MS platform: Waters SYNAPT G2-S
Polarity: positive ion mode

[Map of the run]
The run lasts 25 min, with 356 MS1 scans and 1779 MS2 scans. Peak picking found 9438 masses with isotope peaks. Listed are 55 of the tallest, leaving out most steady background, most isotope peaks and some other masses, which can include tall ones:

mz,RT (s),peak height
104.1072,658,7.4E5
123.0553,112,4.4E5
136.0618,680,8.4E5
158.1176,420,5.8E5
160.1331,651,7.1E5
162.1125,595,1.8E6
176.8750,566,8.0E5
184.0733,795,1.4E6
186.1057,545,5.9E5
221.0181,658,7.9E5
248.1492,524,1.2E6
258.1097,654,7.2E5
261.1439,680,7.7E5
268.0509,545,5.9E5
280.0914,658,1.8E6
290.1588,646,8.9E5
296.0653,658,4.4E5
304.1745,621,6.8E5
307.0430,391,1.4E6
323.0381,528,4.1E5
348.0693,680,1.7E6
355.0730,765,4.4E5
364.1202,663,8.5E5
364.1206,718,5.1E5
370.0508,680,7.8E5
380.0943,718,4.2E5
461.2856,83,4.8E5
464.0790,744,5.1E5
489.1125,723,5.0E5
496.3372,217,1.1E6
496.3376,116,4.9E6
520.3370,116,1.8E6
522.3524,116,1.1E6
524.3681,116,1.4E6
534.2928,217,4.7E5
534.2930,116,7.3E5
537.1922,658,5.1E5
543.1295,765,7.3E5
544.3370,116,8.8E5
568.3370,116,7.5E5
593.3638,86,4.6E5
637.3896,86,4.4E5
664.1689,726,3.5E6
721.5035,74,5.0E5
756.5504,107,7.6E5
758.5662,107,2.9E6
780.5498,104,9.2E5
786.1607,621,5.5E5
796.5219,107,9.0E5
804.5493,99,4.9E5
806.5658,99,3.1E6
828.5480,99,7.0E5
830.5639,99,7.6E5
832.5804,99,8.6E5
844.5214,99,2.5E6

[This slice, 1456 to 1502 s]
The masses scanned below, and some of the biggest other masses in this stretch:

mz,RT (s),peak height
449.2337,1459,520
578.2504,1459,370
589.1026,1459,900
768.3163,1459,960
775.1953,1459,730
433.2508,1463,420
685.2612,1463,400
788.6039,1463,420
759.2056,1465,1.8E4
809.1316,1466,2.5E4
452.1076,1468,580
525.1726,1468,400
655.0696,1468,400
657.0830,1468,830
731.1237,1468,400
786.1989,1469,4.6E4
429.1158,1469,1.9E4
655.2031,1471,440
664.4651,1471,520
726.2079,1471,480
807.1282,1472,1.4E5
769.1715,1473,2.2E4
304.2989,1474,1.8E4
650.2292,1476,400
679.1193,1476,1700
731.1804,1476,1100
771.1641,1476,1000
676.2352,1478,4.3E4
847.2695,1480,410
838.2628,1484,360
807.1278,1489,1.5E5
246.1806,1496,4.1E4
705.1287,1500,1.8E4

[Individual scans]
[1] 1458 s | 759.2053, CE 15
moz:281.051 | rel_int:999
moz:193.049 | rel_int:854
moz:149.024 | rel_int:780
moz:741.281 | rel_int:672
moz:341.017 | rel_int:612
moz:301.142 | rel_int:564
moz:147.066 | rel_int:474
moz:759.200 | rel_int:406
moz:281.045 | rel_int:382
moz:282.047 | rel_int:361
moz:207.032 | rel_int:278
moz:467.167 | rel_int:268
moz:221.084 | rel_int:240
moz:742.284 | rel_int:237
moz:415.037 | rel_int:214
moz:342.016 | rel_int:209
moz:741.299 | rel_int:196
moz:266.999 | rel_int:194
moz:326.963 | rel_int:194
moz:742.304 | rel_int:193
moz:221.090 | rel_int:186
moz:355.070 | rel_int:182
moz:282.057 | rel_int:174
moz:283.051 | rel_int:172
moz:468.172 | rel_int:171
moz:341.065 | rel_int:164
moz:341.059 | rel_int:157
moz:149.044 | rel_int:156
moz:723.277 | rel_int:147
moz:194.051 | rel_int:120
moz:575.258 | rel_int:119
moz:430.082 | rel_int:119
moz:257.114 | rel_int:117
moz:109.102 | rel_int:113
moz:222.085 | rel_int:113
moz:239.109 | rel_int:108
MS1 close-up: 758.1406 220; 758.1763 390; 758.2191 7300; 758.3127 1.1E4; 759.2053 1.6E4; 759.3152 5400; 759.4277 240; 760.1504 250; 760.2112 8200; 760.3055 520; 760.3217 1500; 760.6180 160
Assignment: By mass alone: 147.066 C7H7N4+, 109.102 C8H13+. No formula scored well. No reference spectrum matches.

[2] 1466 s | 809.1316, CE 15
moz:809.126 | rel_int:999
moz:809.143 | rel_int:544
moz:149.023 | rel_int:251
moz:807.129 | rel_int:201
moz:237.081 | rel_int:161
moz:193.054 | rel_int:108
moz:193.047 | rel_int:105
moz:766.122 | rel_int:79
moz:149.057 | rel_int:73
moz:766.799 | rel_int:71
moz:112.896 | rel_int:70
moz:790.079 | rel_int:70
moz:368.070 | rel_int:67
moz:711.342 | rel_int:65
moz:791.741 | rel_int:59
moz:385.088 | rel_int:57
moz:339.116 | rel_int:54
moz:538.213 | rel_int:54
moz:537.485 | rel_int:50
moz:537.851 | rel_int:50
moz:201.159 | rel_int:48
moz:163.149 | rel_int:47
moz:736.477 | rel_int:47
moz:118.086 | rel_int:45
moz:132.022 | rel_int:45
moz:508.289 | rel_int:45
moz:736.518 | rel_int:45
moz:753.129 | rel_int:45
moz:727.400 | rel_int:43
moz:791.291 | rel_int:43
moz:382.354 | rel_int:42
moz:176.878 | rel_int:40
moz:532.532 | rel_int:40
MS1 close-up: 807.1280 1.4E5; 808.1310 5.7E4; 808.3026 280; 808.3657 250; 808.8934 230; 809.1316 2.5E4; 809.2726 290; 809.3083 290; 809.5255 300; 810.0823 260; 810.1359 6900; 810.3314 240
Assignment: By mass alone: 163.149 C12H19+, 118.086 C5H12NO2+. No formula scored well. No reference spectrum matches.

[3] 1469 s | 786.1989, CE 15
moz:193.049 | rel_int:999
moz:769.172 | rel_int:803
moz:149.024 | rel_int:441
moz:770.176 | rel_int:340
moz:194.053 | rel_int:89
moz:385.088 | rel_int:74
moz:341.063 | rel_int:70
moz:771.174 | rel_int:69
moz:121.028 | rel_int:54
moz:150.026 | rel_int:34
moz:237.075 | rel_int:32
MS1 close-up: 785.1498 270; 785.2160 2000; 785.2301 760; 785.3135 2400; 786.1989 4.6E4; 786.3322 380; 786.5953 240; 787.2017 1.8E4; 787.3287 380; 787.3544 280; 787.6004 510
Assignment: [M+NH4]+ of C40H32O16; best candidate, uncertain: O=C1OCCOC(=O)c2ccc(cc2)C(=O)OCCOC(=O)c2ccc(cc2)C(=O)OCCOC(=O)c2ccc(cc2)C(=O)OCCOC(=O)c2ccc1cc2. Confidence 0.53.
Candidates for C40H32O16 [M+NH4]+, with the chance of each: O=C1OCCOC(=O)c2ccc(cc2)C(=O)OCCOC(=O)c2ccc(cc2)C(=O)OCCOC(=O)c2ccc(cc2)C(=O)OCCOC(=O)c2ccc1cc2: 0.53; none of these: 0.47

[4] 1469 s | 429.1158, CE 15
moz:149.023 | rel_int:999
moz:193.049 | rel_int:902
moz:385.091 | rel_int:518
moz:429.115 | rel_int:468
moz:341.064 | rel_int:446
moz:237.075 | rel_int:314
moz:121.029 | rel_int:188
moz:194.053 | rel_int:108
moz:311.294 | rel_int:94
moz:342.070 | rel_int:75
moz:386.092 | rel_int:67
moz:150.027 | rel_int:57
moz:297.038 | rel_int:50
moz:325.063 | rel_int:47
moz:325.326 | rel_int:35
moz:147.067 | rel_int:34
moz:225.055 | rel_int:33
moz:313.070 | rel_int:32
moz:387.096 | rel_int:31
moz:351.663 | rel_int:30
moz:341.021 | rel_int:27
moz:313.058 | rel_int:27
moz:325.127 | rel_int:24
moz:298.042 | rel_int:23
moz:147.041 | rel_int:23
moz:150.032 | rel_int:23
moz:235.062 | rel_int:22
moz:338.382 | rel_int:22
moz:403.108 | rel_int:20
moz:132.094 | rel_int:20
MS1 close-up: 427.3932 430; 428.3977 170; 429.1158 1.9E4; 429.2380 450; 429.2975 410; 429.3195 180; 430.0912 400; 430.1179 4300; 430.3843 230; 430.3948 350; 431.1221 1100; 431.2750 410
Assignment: Likely formula C22H20O9 ([M+H]+, ion C22H21O9+). Confidence 0.94. Class: Carboxylic acids and derivatives.
Fragment ions: 237.075 C12H13O5+; 297.038 C16H9O6+; 385.091 C20H17O8+; 429.115 C22H21O9+ precursor

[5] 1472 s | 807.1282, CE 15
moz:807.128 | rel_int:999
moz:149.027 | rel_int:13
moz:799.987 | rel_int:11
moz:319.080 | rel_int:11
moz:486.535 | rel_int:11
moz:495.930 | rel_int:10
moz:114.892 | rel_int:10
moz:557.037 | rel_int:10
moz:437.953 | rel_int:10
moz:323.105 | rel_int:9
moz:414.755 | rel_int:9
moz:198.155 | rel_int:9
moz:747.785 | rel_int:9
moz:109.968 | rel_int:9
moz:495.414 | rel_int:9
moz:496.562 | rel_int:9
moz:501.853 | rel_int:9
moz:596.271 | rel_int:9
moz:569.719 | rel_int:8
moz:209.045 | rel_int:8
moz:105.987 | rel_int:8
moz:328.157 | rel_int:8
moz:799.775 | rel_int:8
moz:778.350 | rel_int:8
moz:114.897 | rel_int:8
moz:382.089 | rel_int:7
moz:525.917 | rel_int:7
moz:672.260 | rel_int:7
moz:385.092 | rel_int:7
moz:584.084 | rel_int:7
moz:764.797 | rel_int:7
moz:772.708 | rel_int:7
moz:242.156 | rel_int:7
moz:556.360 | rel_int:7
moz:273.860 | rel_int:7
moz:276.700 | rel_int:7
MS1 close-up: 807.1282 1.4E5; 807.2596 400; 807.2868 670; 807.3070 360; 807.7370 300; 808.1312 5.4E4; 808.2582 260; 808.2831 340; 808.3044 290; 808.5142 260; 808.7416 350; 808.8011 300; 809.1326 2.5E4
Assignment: Best ion formula, uncertain: C40H32KO16+. Another ion of the same compound would help confirm this.

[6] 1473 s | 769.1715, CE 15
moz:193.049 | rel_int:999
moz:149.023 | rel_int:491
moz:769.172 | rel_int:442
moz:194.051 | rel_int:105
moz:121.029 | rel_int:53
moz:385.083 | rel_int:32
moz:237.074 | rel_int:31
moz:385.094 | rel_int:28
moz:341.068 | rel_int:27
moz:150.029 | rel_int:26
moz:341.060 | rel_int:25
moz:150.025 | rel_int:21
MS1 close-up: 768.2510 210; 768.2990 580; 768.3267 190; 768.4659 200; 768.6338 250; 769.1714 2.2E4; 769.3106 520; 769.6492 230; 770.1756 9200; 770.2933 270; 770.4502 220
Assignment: [M+H]+ of C40H32O16; best candidate, uncertain: O=C1OCCOC(=O)c2ccc(cc2)C(=O)OCCOC(=O)c2ccc(cc2)C(=O)OCCOC(=O)c2ccc(cc2)C(=O)OCCOC(=O)c2ccc1cc2. Confidence 0.54.
Candidates for C40H32O16 [M+H]+, with the chance of each: O=C1OCCOC(=O)c2ccc(cc2)C(=O)OCCOC(=O)c2ccc(cc2)C(=O)OCCOC(=O)c2ccc(cc2)C(=O)OCCOC(=O)c2ccc1cc2: 0.54; none of these: 0.46

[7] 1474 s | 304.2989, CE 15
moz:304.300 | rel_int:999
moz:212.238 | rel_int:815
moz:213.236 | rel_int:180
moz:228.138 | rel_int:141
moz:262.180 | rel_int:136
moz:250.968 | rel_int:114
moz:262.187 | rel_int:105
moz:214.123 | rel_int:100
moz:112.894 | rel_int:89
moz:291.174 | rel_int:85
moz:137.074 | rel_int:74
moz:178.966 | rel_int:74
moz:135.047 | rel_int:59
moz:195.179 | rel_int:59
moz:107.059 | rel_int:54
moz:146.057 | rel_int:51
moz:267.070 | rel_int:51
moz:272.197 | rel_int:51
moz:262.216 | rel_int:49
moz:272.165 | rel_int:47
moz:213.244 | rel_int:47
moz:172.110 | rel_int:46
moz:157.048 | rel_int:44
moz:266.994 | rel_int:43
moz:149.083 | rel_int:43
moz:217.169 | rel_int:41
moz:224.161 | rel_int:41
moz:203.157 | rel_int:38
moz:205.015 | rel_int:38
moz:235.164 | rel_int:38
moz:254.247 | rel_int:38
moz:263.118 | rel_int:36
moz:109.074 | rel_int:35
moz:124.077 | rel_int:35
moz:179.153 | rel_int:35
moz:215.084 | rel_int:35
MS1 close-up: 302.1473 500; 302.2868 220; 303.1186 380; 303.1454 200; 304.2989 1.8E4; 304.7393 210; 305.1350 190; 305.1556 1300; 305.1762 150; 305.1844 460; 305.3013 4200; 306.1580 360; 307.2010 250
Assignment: [M]+ of C21H38N; a weak lead is Benzododecinium, CCCCCCCCCCCC[N+](C)(C)Cc1ccccc1 or something close to it.

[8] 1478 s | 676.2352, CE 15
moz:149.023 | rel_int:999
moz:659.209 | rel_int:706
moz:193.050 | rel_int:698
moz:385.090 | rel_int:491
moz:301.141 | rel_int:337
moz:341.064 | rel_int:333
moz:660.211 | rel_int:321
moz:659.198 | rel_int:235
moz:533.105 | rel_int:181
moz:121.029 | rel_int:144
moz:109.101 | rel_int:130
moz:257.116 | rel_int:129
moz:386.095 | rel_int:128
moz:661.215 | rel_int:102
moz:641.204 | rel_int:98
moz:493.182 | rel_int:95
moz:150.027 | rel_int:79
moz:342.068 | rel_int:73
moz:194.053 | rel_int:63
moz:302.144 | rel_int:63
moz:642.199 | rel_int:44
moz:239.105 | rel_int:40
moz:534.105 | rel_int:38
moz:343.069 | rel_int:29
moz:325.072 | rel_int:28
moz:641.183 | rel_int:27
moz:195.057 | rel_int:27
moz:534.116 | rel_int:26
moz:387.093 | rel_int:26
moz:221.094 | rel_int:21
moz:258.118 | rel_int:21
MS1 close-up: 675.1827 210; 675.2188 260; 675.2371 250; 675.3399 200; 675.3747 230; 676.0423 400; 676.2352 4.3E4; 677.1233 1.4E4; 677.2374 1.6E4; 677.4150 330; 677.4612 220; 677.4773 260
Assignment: By mass alone: 109.101 C8H13+. Tentative formulas, best first: C28H42N3O14S+ 0.12. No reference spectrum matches.

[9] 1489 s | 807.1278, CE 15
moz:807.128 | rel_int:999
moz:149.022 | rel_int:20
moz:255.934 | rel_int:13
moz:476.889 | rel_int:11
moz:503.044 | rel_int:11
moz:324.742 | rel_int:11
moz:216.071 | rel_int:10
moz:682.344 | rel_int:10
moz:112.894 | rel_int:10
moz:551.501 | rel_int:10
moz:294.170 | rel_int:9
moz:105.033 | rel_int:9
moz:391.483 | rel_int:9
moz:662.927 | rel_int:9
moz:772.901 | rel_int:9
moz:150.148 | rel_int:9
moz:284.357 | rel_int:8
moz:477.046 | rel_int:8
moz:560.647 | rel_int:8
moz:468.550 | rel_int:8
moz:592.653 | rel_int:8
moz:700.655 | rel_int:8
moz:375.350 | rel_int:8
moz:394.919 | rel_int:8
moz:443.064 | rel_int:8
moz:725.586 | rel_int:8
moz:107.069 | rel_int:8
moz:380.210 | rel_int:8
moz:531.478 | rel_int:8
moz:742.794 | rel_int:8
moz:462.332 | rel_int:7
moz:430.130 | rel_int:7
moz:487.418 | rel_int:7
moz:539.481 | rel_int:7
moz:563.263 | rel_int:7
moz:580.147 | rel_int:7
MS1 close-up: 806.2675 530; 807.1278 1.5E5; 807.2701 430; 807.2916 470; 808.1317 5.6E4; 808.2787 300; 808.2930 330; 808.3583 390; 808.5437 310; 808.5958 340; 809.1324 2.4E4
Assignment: Best ion formula, uncertain: C40H32KO16+. Another ion of the same compound would help confirm this.

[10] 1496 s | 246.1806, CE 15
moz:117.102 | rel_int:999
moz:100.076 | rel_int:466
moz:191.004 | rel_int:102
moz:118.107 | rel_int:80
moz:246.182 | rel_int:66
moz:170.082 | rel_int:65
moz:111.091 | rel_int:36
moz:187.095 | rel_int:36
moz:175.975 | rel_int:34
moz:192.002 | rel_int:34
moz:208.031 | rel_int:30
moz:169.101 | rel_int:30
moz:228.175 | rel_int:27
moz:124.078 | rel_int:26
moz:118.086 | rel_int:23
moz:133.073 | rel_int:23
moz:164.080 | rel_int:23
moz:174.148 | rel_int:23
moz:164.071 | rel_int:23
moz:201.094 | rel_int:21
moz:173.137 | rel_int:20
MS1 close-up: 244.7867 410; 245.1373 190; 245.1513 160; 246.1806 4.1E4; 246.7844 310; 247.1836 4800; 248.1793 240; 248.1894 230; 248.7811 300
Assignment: Tentative formulas, best first: C11H24N3O3+ 0.62. The first would be C11H23N3O3 as [M+H]+. Assuming C11H24N3O3+: fragments: 117.102 C5H13N2O+, 100.076 C5H10NO+. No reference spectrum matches.

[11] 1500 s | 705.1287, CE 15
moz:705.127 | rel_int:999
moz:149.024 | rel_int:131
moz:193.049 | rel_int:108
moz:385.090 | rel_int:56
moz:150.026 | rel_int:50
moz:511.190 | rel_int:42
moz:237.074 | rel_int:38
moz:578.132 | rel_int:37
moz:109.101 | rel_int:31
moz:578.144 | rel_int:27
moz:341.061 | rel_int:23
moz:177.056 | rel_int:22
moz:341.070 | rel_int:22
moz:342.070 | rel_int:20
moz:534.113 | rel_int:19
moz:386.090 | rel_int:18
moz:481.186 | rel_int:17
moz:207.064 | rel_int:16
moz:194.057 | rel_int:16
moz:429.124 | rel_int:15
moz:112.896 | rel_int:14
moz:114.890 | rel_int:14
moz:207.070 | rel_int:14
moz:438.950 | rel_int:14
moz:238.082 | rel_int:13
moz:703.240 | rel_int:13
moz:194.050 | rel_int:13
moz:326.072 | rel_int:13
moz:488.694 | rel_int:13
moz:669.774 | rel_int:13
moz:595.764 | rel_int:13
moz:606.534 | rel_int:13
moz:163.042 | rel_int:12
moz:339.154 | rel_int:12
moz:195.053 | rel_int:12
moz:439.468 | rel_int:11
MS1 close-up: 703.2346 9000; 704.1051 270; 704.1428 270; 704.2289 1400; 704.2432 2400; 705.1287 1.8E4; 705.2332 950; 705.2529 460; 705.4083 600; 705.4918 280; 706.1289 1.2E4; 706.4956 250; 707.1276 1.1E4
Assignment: By mass alone: 109.101 C8H13+. No formula scored well. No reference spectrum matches.

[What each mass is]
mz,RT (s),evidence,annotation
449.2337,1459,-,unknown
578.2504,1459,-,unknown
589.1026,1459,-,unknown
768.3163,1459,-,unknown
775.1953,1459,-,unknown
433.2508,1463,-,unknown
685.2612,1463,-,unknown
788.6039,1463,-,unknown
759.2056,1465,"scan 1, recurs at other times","unknown (perhaps background, or a peak's tail)"
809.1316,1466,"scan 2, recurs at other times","unknown (perhaps background, or a peak's tail)"
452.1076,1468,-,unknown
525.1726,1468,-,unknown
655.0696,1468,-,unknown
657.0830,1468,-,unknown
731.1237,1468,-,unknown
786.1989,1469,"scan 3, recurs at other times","tentatively O=C1OCCOC(=O)c2ccc(cc2)C(=O)OCCOC(=O)c2ccc(cc2)C(=O)OCCOC(=O)c2ccc(cc2)C(=O)OCCOC(=O)c2ccc1cc2, C40H32O16 [M+NH4]+, usually a lab contaminant (perhaps background, or a peak's tail)"
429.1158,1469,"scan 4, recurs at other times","probably C22H20O9 [M+H]+ (perhaps background, or a peak's tail)"
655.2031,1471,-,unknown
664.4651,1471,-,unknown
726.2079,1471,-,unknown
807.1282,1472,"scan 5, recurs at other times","tentatively C40H32KO16+ (perhaps background, or a peak's tail)"
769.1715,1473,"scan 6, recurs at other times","tentatively O=C1OCCOC(=O)c2ccc(cc2)C(=O)OCCOC(=O)c2ccc(cc2)C(=O)OCCOC(=O)c2ccc(cc2)C(=O)OCCOC(=O)c2ccc1cc2, C40H32O16 [M+H]+, usually a lab contaminant (perhaps background, or a peak's tail)"
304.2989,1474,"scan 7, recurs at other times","tentatively Benzododecinium or an isomer, C21H38N [M]+, usually a lab contaminant (perhaps background, or a peak's tail)"
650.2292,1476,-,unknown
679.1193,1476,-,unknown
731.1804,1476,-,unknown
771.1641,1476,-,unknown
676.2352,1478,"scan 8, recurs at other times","unknown (perhaps background, or a peak's tail)"
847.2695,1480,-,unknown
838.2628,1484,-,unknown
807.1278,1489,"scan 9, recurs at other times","tentatively C40H32KO16+ (perhaps background, or a peak's tail)"
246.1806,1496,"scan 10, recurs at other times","unknown (perhaps background, or a peak's tail)"
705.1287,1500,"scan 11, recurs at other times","unknown (perhaps background, or a peak's tail)"